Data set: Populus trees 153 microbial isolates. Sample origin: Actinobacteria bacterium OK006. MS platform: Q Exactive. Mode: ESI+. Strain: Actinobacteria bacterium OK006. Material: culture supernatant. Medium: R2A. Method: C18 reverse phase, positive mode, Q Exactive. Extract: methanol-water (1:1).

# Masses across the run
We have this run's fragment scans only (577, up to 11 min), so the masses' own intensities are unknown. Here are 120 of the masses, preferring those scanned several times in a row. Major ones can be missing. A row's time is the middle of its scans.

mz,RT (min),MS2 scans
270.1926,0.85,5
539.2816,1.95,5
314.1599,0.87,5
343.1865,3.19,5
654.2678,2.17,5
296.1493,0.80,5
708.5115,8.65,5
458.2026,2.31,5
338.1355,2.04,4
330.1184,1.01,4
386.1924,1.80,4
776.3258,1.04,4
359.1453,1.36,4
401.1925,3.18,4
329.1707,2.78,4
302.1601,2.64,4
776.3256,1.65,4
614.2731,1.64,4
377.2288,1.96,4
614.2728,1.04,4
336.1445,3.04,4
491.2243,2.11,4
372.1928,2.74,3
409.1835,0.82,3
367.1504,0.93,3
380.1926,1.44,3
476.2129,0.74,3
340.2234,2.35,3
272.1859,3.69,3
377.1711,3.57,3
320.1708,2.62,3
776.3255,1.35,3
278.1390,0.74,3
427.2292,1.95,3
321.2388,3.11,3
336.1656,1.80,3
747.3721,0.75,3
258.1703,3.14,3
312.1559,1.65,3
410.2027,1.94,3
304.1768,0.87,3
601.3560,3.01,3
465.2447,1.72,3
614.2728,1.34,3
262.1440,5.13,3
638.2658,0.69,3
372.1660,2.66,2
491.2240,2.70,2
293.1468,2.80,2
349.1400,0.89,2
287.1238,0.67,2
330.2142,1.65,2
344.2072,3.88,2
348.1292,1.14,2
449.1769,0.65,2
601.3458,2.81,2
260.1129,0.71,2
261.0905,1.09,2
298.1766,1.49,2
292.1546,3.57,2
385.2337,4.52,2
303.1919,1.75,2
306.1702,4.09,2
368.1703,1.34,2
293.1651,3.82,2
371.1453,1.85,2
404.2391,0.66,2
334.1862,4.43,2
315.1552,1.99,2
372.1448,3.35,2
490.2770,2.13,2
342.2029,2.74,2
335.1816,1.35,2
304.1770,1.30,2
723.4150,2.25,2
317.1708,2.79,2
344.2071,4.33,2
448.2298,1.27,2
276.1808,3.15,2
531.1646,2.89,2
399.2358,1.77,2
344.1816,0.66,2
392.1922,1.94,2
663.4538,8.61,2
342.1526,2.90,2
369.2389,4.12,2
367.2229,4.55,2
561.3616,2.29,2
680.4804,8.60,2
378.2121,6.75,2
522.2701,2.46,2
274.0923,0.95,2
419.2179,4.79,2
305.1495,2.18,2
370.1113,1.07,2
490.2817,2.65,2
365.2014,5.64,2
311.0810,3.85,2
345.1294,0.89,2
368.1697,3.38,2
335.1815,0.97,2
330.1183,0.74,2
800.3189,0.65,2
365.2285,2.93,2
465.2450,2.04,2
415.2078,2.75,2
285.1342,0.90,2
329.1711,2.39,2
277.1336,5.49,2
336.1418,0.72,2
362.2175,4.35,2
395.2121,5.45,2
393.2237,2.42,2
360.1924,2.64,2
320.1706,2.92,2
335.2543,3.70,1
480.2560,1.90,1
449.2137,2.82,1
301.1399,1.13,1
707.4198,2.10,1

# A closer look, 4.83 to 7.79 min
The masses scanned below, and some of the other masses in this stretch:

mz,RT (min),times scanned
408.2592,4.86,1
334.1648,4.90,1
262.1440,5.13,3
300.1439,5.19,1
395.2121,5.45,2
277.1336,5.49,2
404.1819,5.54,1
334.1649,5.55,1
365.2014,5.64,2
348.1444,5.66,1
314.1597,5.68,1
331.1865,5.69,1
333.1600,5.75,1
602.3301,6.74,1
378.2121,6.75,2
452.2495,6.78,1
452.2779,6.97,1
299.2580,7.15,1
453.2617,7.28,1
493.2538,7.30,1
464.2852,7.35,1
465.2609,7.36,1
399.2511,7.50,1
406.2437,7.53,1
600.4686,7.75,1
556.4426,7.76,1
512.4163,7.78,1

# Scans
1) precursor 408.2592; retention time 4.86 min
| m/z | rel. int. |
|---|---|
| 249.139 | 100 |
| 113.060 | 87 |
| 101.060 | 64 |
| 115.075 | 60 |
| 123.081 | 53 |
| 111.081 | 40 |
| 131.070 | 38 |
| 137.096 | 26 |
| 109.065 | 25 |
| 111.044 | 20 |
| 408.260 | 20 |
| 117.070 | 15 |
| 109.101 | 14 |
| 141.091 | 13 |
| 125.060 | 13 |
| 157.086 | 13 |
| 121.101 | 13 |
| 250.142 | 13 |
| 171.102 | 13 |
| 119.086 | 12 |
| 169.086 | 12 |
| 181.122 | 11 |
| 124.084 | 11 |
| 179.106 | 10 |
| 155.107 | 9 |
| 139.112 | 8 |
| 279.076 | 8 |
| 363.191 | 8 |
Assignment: C19H38NO8+; most likely C19H34O8 as [M+NH4]+. No structure assigned.
Peak assignments:
101.060 = C5H9O2+
109.065 = C7H9O+
109.101 = C8H13+
111.044 = C6H7O2+
111.081 = C7H11O+
113.060 = C6H9O2+
115.075 = C6H11O2+
117.070 = C9H9+
119.086 = C9H11+
121.101 = C9H13+
123.081 = C8H11O+
125.060 = C7H9O2+
131.070 = C6H11O3+
137.096 = C9H13O+
139.112 = C9H15O+
141.091 = C8H13O2+
155.107 = C9H15O2+
157.086 = C8H13O3+
169.086 = C9H13O3+
171.102 = C9H15O3+
179.106 = C11H15O2+
181.122 = C11H17O2+
408.260 = C19H38NO8+ precursor

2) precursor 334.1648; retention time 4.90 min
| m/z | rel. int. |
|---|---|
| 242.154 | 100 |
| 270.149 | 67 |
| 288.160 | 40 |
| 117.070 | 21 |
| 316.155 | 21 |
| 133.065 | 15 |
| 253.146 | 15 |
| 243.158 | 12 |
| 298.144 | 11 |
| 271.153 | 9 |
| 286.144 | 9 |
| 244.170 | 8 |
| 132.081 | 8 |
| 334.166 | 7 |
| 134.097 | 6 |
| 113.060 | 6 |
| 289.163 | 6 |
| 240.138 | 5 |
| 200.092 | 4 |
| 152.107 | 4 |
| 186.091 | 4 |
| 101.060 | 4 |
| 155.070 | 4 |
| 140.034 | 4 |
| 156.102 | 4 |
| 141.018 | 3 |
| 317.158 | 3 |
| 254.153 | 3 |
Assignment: C18H24NO5+; most likely C18H23NO5 as [M+H]+. No structure assigned.
Peak assignments:
101.060 = C5H9O2+
113.060 = C6H9O2+
117.070 = C9H9+
132.081 = C9H10N+
133.065 = C9H9O+
134.097 = C9H12N+
152.107 = C9H14NO+
155.070 = C8H11O3+
186.091 = C12H12NO+
200.092 = C9H14NO4+
240.138 = C16H18NO+ (C2H6O4 lost)
242.154 = C16H20NO+ (C2H4O4 lost)
244.170 = C16H22NO+ (C2H2O4 lost)
253.146 = C17H19NO+•
270.149 = C17H20NO2+ (CH2O2 + H2O lost)
286.144 = C17H20NO3+ (CH4O2 lost)
288.160 = C17H22NO3+ (CH2O2 lost)
298.144 = C18H20NO3+ (2 H2O lost)
316.155 = C18H22NO4+ (H2O lost)
334.166 = C18H24NO5+ precursor

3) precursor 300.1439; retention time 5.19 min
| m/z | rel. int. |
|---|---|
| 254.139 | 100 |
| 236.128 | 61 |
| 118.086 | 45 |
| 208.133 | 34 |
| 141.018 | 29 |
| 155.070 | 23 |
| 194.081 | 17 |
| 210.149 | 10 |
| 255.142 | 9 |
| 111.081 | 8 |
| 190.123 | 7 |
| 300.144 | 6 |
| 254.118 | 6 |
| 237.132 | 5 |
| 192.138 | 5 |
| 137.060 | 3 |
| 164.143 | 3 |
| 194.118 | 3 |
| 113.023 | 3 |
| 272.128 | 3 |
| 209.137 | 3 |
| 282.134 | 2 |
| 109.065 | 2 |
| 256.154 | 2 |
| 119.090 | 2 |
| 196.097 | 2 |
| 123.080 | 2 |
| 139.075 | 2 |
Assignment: C14H22NO6+; most likely C14H21NO6 as [M+H]+. No structure assigned. Class: Carboxylic acids and derivatives.
Peak assignments:
111.081 = C7H11O+
118.086 = C5H12NO2+
141.018 = C6H5O4+
155.070 = C8H11O3+
190.123 = C12H16NO+
192.138 = C12H18NO+
194.081 = C10H12NO3+
208.133 = C12H18NO2+ (C2H4O4 lost)
210.149 = C12H20NO2+ (C2H2O4 lost)
236.128 = C13H18NO3+ (CH2O2 + H2O lost)
254.139 = C13H20NO4+ (CH2O2 lost)
300.144 = C14H22NO6+ precursor

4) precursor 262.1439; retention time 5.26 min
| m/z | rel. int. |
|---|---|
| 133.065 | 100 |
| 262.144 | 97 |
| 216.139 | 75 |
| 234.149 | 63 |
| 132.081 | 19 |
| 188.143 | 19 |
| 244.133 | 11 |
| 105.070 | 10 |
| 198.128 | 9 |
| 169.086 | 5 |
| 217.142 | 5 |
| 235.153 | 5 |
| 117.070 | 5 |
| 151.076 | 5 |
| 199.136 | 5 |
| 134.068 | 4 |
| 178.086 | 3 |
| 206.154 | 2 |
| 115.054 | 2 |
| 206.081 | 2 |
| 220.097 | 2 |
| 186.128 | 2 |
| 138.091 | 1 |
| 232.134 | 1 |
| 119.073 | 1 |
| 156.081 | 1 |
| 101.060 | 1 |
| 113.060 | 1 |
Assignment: C15H20NO3+; most likely C15H19NO3 as [M+H]+. No structure assigned.
Peak assignments:
105.070 = C8H9+
117.070 = C9H9+
132.081 = C9H10N+
133.065 = C9H9O+
151.076 = C9H11O2+
169.086 = C9H13O3+ (C6H7N lost)
188.143 = C13H18N+ (C2H2O3 lost)
198.128 = C14H16N+ (CH2O2 + H2O lost)
216.139 = C14H18NO+ (CH2O2 lost)
234.149 = C14H20NO2+ (CO lost)
244.133 = C15H18NO2+ (H2O lost)
262.144 = C15H20NO3+ precursor

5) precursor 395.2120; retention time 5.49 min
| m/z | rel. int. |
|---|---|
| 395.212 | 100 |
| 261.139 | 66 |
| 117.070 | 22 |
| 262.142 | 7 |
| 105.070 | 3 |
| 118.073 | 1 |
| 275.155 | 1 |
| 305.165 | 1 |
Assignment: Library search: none. Formula: undetermined. Small ions: 117.070 C9H9+, 105.070 C8H9+.

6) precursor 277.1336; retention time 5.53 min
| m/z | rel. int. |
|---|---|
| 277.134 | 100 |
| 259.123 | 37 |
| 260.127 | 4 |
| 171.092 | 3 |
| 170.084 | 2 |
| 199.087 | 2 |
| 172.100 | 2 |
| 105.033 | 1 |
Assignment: Ion formula C18H17N2O+; adduct and structure open.
Peak assignments:
171.092 = C11H11N2+
199.087 = C12H11N2O+ (C6H6 lost)
259.123 = C18H15N2+ (H2O lost)
277.134 = C18H17N2O+ precursor

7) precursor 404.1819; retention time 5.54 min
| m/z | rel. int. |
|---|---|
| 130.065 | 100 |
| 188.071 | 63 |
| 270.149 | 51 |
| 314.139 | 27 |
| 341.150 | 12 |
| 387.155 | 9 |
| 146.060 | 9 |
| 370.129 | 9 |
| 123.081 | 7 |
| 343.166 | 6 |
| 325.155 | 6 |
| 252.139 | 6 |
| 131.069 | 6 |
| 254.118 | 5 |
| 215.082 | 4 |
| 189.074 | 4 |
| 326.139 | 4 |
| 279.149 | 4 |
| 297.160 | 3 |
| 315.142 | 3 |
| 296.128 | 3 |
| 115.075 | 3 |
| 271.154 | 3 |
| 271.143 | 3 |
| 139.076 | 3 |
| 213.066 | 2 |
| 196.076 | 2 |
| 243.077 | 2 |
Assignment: Tentative composition C20H26N3O6+.
Peak assignments:
123.081 = C8H11O+
130.065 = C9H8N+
146.060 = C9H8NO+
188.071 = C11H10NO2+
215.082 = C12H11N2O2+
252.139 = C17H18NO+
254.118 = C16H16NO2+
270.149 = C17H20NO2+
314.139 = C18H20NO4+ (C2H6N2O2 lost)
325.155 = C19H21N2O3+ (CH5NO3 lost)
341.150 = C19H21N2O4+ (CH5NO2 lost)
343.166 = C19H23N2O4+ (CH3NO2 lost)
387.155 = C20H23N2O6+ (NH3 lost)

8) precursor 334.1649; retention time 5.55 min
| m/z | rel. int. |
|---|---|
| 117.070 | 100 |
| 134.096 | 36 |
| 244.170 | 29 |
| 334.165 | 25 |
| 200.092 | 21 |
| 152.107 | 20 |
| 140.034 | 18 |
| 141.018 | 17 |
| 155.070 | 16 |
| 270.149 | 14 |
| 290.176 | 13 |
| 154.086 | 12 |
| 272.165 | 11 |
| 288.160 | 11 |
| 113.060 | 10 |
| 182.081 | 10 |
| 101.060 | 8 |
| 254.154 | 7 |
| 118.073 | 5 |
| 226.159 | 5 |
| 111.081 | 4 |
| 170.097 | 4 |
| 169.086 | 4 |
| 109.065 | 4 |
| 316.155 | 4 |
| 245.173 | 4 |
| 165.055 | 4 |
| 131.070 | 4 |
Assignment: C18H24NO5+; most likely C18H23NO5 as [M+H]+. No structure assigned.
Peak assignments:
101.060 = C5H9O2+
109.065 = C7H9O+
111.081 = C7H11O+
113.060 = C6H9O2+
117.070 = C9H9+
134.096 = C9H12N+
140.034 = C6H6NO3+
141.018 = C6H5O4+
152.107 = C9H14NO+
154.086 = C8H12NO2+
155.070 = C8H11O3+
169.086 = C9H13O3+
170.097 = C12H12N+
182.081 = C9H12NO3+
200.092 = C9H14NO4+
226.159 = C16H20N+
244.170 = C16H22NO+ (C2H2O4 lost)
254.154 = C17H20NO+ (CH4O4 lost)
270.149 = C17H20NO2+ (CH2O2 + H2O lost)
272.165 = C17H22NO2+ (CH2O3 lost)
288.160 = C17H22NO3+ (CH2O2 lost)
290.176 = C17H24NO3+ (CO2 lost)
334.165 = C18H24NO5+ precursor

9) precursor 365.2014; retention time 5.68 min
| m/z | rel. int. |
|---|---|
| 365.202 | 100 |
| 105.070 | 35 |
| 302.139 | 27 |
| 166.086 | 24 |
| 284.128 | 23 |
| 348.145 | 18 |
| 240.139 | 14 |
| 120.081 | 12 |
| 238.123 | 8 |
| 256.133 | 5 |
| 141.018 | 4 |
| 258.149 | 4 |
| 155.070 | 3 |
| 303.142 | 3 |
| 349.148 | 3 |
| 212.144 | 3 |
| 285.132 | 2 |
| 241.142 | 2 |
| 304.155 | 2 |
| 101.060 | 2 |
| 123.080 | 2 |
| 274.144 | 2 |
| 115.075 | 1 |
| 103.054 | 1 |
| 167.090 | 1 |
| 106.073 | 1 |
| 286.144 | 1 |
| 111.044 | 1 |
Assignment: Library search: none. Formula: undetermined. Small ions: 155.070 C8H11O3+, 141.018 C6H5O4+, 120.081 C8H10N+, 105.070 C8H9+. Often a marker: 120.081 (phenylalanine immonium); isomers are possible.

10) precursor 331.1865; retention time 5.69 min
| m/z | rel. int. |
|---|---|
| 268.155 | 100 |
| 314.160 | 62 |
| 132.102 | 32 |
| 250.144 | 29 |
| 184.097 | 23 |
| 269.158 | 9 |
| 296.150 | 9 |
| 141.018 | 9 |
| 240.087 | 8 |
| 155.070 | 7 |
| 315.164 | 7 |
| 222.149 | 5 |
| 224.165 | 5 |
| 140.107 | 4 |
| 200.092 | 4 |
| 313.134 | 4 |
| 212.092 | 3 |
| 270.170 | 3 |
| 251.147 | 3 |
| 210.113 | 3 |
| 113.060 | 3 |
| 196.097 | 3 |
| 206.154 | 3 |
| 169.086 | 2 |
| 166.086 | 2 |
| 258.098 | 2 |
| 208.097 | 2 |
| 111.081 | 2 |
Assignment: Ion formula C15H27N2O6+; adduct and structure open.
Peak assignments:
132.102 = C6H14NO2+
141.018 = C6H5O4+
155.070 = C8H11O3+
184.097 = C9H14NO3+
222.149 = C13H20NO2+
224.165 = C13H22NO2+
250.144 = C14H20NO3+
268.155 = C14H22NO4+ (CH5NO2 lost)
296.150 = C15H22NO5+ (H2O + NH3 lost)
314.160 = C15H24NO6+ (NH3 lost)

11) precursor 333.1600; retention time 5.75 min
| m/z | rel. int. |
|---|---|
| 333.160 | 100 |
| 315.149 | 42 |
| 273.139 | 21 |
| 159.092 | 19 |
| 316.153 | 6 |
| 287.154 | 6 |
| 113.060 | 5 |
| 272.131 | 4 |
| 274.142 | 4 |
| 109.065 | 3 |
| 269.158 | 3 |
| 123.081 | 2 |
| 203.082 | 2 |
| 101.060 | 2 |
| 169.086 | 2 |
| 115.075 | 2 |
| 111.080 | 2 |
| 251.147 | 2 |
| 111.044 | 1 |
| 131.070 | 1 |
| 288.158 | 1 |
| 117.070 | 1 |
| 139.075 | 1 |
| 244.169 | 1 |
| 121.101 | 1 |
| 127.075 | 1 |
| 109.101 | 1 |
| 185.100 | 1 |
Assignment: Ion C21H21N2O2+; neutral C21H20N2O2, RDBE 13; structure open.
Peak assignments:
101.060 = C5H9O2+
109.065 = C7H9O+
111.080 = C7H11O+
113.060 = C6H9O2+
115.075 = C6H11O2+
123.081 = C8H11O+
159.092 = C10H11N2+
203.082 = C11H11N2O2+
273.139 = C19H17N2+ (C2H4O2 lost)
287.154 = C20H19N2+ (CH2O2 lost)
315.149 = C21H19N2O+ (H2O lost)
333.160 = C21H21N2O2+ precursor

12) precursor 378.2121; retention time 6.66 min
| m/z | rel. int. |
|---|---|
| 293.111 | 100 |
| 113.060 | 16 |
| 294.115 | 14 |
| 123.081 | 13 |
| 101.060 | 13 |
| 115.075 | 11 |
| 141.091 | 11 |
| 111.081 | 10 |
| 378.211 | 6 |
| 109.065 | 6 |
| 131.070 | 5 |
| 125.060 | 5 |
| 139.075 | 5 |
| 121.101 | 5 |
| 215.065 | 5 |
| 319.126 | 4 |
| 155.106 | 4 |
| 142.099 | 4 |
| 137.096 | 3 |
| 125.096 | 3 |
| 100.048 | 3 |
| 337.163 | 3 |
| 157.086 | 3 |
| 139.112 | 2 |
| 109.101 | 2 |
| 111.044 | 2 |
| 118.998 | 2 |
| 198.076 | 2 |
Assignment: Tentative composition C17H32NO8+. Another ion of the same compound would help confirm this.
Peak assignments:
101.060 = C5H9O2+
109.065 = C7H9O+
111.081 = C7H11O+
113.060 = C6H9O2+
115.075 = C6H11O2+
121.101 = C9H13+
123.081 = C8H11O+
125.060 = C7H9O2+
131.070 = C6H11O3+
139.075 = C8H11O2+
141.091 = C8H13O2+
378.211 = C17H32NO8+ precursor

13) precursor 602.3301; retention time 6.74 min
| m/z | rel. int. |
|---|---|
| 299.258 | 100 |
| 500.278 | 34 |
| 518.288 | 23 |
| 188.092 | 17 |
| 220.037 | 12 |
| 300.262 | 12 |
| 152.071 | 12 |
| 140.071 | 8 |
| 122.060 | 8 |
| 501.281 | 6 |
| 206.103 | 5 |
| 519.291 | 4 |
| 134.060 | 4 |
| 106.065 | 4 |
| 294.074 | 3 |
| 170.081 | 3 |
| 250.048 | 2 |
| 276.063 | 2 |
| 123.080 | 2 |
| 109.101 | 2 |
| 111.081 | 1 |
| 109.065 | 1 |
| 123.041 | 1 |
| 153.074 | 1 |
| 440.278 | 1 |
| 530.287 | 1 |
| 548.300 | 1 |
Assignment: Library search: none. Formula candidates: C31H49NNaO9+ 0.16. Small ions: 152.071 C8H10NO2+, 140.071 C7H10NO2+, 122.060 C7H8NO+.

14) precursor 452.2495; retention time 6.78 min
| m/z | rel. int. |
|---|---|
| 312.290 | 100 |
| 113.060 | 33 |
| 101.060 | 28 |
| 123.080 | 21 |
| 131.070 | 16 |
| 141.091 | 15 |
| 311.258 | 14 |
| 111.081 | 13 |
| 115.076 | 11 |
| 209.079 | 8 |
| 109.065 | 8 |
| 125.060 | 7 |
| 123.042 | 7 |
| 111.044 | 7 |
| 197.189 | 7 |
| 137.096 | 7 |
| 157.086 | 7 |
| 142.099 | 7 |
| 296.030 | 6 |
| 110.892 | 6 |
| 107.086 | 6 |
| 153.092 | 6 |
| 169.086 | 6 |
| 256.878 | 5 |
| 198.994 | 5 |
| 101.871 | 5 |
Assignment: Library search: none. Formula candidates: C20H38NO10+ 0.82. Top candidate: [M+NH4]+ of C20H34O10. Under C20H38NO10+: peaks explained: 311.258 C19H35O3+, 197.189 C13H25O+, 169.086 C9H13O3+, 157.086 C8H13O3+, 153.092 C9H13O2+, 141.091 C8H13O2+, 137.096 C9H13O+, 131.070 C6H11O3+, 125.060 C7H9O2+, 123.080 C8H11O+, 115.076 C6H11O2+, 113.060 C6H9O2+, 111.081 C7H11O+, 111.044 C6H7O2+, 109.065 C7H9O+, 107.086 C8H11+, 101.060 C5H9O2+.

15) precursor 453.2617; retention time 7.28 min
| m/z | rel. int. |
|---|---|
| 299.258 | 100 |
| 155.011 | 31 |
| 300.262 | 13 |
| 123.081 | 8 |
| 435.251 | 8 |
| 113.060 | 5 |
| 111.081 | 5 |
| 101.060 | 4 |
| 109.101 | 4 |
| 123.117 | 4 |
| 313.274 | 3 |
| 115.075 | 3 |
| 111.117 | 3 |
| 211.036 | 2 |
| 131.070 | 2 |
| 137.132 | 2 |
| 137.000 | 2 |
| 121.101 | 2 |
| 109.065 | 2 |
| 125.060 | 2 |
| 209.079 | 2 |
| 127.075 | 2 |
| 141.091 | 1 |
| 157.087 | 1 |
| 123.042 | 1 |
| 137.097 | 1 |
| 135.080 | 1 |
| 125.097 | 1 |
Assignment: Likely the lipid LPG 15:0 (C21H43O9P, [M+H-H2O]+).
Peak assignments:
101.060 = C5H9O2+
109.101 = C8H13+
111.081 = C7H11O+
113.060 = C6H9O2+
123.081 = C8H11O+
155.011 = C3H8O5P+
299.258 = C18H35O3+
435.251 = C21H40O7P+ (H2O lost)

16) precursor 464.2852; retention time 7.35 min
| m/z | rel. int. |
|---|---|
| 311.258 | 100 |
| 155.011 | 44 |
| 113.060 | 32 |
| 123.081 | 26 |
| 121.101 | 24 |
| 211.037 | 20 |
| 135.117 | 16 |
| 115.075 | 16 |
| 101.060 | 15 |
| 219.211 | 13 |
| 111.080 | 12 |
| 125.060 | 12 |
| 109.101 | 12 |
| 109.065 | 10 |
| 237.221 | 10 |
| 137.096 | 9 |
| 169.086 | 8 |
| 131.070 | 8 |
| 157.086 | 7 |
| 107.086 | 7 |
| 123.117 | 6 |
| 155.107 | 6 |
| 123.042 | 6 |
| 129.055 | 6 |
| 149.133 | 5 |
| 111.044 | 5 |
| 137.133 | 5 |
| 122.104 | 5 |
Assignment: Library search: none. Formula: undetermined. Small ions: 157.086 C8H13O3+, 155.107 C9H15O2+, 149.133 C11H17+, 137.133 C10H17+, 137.096 C9H13O+, 135.117 C10H15+, 131.070 C6H11O3+, 129.055 C6H9O3+, 125.060 C7H9O2+, 123.117 C9H15+, 123.081 C8H11O+, 121.101 C9H13+, 115.075 C6H11O2+, 113.060 C6H9O2+, 111.080 C7H11O+, 111.044 C6H7O2+, 109.101 C8H13+, 109.065 C7H9O+, 107.086 C8H11+, 101.060 C5H9O2+.

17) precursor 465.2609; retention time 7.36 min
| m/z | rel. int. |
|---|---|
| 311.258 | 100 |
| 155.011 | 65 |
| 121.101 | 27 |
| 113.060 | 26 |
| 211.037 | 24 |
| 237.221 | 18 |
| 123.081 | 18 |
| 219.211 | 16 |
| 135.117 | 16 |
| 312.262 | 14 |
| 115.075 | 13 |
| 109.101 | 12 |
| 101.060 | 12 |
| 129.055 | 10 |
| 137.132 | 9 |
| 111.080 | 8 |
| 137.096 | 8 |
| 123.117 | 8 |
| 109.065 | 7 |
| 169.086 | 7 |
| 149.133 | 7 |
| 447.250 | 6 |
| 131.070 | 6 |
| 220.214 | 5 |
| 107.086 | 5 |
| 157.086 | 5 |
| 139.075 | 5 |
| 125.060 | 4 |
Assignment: A weak lead: LPG 16:1, C22H43O9P, [M+H-H2O]+.
Peak assignments:
101.060 = C5H9O2+
107.086 = C8H11+
109.065 = C7H9O+
109.101 = C8H13+
111.080 = C7H11O+
113.060 = C6H9O2+
115.075 = C6H11O2+
121.101 = C9H13+
123.081 = C8H11O+
123.117 = C9H15+
125.060 = C7H9O2+
129.055 = C6H9O3+
131.070 = C6H11O3+
135.117 = C10H15+
137.096 = C9H13O+
137.132 = C10H17+
139.075 = C8H11O2+
149.133 = C11H17+
155.011 = C3H8O5P+
157.086 = C8H13O3+
169.086 = C9H13O3+
211.037 = C6H12O6P+
219.211 = C16H27+
237.221 = C16H29O+
311.258 = C19H35O3+
447.250 = C22H40O7P+ (H2O lost)

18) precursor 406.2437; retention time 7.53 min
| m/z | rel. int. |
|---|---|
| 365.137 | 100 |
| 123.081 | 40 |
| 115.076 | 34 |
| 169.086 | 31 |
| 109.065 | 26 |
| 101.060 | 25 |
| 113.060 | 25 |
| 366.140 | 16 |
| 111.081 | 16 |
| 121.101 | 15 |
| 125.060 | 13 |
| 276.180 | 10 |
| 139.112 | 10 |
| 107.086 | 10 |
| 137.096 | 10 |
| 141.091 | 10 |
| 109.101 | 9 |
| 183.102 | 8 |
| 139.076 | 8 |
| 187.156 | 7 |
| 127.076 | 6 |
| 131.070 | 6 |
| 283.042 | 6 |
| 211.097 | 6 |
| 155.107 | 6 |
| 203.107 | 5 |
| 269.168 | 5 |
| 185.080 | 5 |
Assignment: Tentative composition C19H36NO8+. This scan alone may not settle the call.
Peak assignments:
101.060 = C5H9O2+
107.086 = C8H11+
109.065 = C7H9O+
109.101 = C8H13+
111.081 = C7H11O+
113.060 = C6H9O2+
115.076 = C6H11O2+
121.101 = C9H13+
123.081 = C8H11O+
125.060 = C7H9O2+
127.076 = C7H11O2+
131.070 = C6H11O3+
137.096 = C9H13O+
139.076 = C8H11O2+
139.112 = C9H15O+
141.091 = C8H13O2+
155.107 = C9H15O2+
169.086 = C9H13O3+
183.102 = C10H15O3+
203.107 = C13H15O2+
211.097 = C11H15O4+
276.180 = C13H26NO5+

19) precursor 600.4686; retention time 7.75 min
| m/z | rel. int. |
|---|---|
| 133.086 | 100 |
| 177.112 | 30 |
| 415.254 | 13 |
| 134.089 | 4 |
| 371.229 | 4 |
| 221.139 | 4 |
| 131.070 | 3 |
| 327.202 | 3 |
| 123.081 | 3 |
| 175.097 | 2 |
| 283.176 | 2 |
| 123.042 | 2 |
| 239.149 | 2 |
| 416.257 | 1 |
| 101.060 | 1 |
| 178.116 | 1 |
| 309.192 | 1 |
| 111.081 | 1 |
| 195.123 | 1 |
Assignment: [M+NH4]+ of C30H62O10; probably Polidocanol, CCCCCCCCCCCCOCCOCCOCCOCCOCCOCCOCCOCCOCCO or a near isomer.
Peak assignments:
133.086 = C6H13O3+
177.112 = C8H17O4+
221.139 = C10H21O5+
371.229 = C16H35O9+
415.254 = C18H39O10+

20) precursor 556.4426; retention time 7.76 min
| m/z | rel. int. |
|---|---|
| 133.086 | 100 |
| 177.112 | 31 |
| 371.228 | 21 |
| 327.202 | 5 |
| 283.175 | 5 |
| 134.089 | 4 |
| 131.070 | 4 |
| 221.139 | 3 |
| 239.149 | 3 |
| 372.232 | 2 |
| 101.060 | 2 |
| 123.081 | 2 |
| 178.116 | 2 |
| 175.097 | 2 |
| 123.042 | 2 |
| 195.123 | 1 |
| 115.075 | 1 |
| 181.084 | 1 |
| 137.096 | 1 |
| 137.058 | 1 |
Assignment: [M+NH4]+ of C28H58O9; a weak lead is Octaethylene glycol monododecyl ether, CCCCCCCCCCCCOCCOCCOCCOCCOCCOCCOCCOCCO or something close to it.
Peak assignments:
133.086 = C6H13O3+
177.112 = C8H17O4+
283.175 = C12H27O7+
327.202 = C14H31O8+
371.228 = C16H35O9+

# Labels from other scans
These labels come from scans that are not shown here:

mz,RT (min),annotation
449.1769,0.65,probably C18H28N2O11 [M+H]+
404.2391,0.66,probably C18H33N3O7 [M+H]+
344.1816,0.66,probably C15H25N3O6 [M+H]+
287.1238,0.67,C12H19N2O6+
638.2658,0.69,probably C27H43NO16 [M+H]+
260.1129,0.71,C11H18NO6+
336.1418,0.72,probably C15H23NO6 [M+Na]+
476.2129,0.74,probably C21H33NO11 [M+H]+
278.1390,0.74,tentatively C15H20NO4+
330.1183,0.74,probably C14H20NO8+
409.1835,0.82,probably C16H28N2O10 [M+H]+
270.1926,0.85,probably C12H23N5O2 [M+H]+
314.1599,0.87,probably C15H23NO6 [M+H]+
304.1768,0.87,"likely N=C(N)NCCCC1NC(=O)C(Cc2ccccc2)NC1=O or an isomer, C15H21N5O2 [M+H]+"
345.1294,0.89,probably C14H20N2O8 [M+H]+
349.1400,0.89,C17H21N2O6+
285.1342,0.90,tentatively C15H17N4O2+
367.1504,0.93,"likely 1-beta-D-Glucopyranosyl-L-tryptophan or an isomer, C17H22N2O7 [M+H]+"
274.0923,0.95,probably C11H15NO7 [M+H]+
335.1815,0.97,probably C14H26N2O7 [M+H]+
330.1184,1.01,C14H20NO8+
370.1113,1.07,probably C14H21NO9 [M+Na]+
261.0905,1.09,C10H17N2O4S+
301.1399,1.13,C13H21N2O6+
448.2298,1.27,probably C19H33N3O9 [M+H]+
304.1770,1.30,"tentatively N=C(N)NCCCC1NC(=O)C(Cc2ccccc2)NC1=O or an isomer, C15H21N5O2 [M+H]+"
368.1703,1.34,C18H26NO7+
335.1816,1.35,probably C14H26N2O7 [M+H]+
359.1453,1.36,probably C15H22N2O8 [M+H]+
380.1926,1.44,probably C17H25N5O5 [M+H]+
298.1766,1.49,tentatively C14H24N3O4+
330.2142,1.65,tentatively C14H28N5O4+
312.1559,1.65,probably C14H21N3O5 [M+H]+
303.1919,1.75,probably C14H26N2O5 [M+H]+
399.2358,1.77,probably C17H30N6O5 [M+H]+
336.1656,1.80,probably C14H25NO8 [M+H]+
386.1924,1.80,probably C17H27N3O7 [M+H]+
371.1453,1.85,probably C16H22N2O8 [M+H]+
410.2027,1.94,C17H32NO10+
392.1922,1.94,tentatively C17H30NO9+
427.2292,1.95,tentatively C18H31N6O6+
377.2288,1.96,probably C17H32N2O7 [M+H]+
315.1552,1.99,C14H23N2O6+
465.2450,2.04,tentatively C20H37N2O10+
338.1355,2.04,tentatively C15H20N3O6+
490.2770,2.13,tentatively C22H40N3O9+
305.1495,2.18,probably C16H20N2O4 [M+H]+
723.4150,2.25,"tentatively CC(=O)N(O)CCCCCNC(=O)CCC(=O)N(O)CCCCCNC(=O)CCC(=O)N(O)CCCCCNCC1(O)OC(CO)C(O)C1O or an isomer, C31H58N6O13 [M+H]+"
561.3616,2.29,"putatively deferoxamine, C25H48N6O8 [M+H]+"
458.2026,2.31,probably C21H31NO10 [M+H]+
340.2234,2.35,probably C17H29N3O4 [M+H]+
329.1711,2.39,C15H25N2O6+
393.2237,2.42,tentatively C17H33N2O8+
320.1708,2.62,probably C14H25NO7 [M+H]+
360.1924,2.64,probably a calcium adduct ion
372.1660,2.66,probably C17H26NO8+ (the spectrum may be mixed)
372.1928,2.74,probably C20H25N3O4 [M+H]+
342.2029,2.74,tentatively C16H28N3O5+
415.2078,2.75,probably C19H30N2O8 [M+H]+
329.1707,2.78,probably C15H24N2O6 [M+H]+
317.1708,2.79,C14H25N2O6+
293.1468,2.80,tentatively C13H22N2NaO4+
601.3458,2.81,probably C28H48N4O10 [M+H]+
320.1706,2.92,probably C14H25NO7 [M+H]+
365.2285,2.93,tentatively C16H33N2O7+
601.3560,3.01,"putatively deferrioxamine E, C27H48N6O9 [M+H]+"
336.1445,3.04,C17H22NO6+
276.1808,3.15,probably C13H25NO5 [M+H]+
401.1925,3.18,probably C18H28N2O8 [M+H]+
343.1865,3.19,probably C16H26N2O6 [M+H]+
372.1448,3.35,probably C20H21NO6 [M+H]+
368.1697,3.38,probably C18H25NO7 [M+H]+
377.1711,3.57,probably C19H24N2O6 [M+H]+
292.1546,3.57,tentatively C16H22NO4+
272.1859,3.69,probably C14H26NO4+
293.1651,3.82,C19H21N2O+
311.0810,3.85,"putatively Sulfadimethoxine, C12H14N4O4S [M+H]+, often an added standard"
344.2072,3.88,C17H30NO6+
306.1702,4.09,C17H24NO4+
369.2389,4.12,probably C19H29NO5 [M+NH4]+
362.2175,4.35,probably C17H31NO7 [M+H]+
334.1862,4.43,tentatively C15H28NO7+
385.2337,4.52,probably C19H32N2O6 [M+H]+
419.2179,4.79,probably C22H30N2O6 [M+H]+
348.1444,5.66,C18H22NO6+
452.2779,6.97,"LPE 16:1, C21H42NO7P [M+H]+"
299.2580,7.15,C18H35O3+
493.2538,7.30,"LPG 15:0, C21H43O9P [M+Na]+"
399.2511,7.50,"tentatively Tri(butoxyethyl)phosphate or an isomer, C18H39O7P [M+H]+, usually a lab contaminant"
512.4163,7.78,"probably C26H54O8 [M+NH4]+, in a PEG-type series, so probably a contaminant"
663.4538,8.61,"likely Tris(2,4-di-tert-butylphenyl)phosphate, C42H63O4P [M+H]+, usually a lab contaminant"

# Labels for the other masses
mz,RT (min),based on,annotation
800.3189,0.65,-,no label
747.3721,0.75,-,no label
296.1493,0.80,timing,probably [M+H-H2O]+ of the molecule that gives 314.1599 (C15H23NO6)
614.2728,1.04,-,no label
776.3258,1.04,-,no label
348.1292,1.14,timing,probably [M+H]+ of the molecule that gives 370.1113 (C14H21NO9)
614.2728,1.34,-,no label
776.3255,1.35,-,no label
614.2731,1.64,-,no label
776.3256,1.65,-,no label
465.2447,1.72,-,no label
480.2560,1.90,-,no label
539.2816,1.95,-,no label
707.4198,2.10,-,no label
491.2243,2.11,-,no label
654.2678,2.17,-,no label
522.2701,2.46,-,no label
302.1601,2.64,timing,probably [M+H-H2O]+ of the molecule that gives 320.1708 (C14H25NO7)
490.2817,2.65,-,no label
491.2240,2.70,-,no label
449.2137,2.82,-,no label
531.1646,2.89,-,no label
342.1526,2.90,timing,probably [M+Na]+ of the molecule that gives 320.1706 (C14H25NO7)
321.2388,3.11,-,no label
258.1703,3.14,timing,probably [M+H-H2O]+ of the molecule that gives 276.1808 (C13H25NO5)
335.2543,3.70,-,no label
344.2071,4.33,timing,probably [M+H-H2O]+ of the molecule that gives 362.2175 (C17H31NO7)
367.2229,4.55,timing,probably [M+H-H2O]+ of the molecule that gives 385.2337 (C19H32N2O6)
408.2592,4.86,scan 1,probably C19H34O8 [M+NH4]+
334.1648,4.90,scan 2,probably C18H23NO5 [M+H]+
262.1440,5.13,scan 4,probably C15H19NO3 [M+H]+
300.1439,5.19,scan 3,probably C14H21NO6 [M+H]+
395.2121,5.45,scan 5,no label
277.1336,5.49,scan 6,C18H17N2O+
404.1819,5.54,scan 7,tentatively C20H26N3O6+
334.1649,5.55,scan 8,probably C18H23NO5 [M+H]+
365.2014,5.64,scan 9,no label
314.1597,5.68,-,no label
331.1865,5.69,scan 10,C15H27N2O6+
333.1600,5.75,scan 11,C21H21N2O2+
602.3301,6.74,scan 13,no label
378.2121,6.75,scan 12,tentatively C17H32NO8+
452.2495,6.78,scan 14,no label
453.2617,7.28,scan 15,"likely LPG 15:0, C21H43O9P [M+H-H2O]+"
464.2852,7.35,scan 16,no label
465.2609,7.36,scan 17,"tentatively LPG 16:1, C22H43O9P [M+H-H2O]+"
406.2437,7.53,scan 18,tentatively C19H36NO8+
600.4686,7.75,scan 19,"likely Polidocanol or an isomer, C30H62O10 [M+NH4]+, usually a lab contaminant"
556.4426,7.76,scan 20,"tentatively Octaethylene glycol monododecyl ether or an isomer, C28H58O9 [M+NH4]+, usually a lab contaminant"
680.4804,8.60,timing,"probably [M+NH4]+ of the molecule that gives 663.4538 (likely Tris(2,4-di-tert-butylphenyl)phosphate), usually a lab contaminant"
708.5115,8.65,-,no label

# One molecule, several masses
- At 0.87 min, 2 masses probably come from one molecule, C15H23NO6: 314.1599 [M+H]+ and 296.1493 [M+H-H2O]+.
- At 1.07 min, 2 masses probably come from one molecule, C14H21NO9: 370.1113 [M+Na]+ and 348.1292 [M+H]+.
- At 2.62 min, 2 masses probably come from one molecule, C14H25NO7: 320.1708 [M+H]+ and 302.1601 [M+H-H2O]+.
- At 2.92 min, 2 masses probably come from one molecule, C14H25NO7: 320.1706 [M+H]+ and 342.1526 [M+Na]+.
- At 3.15 min, 2 masses probably come from one molecule, C13H25NO5: 276.1808 [M+H]+ and 258.1703 [M+H-H2O]+.
- At 4.35 min, 2 masses probably come from one molecule, C17H31NO7: 362.2175 [M+H]+ and 344.2071 [M+H-H2O]+.
- At 4.52 min, 2 masses probably come from one molecule, C19H32N2O6: 385.2337 [M+H]+ and 367.2229 [M+H-H2O]+.
- At 8.61 min, 2 masses probably come from one molecule, likely Tris(2,4-di-tert-butylphenyl)phosphate (C42H63O4P), usually a lab contaminant: 663.4538 [M+H]+ and 680.4804 [M+NH4]+.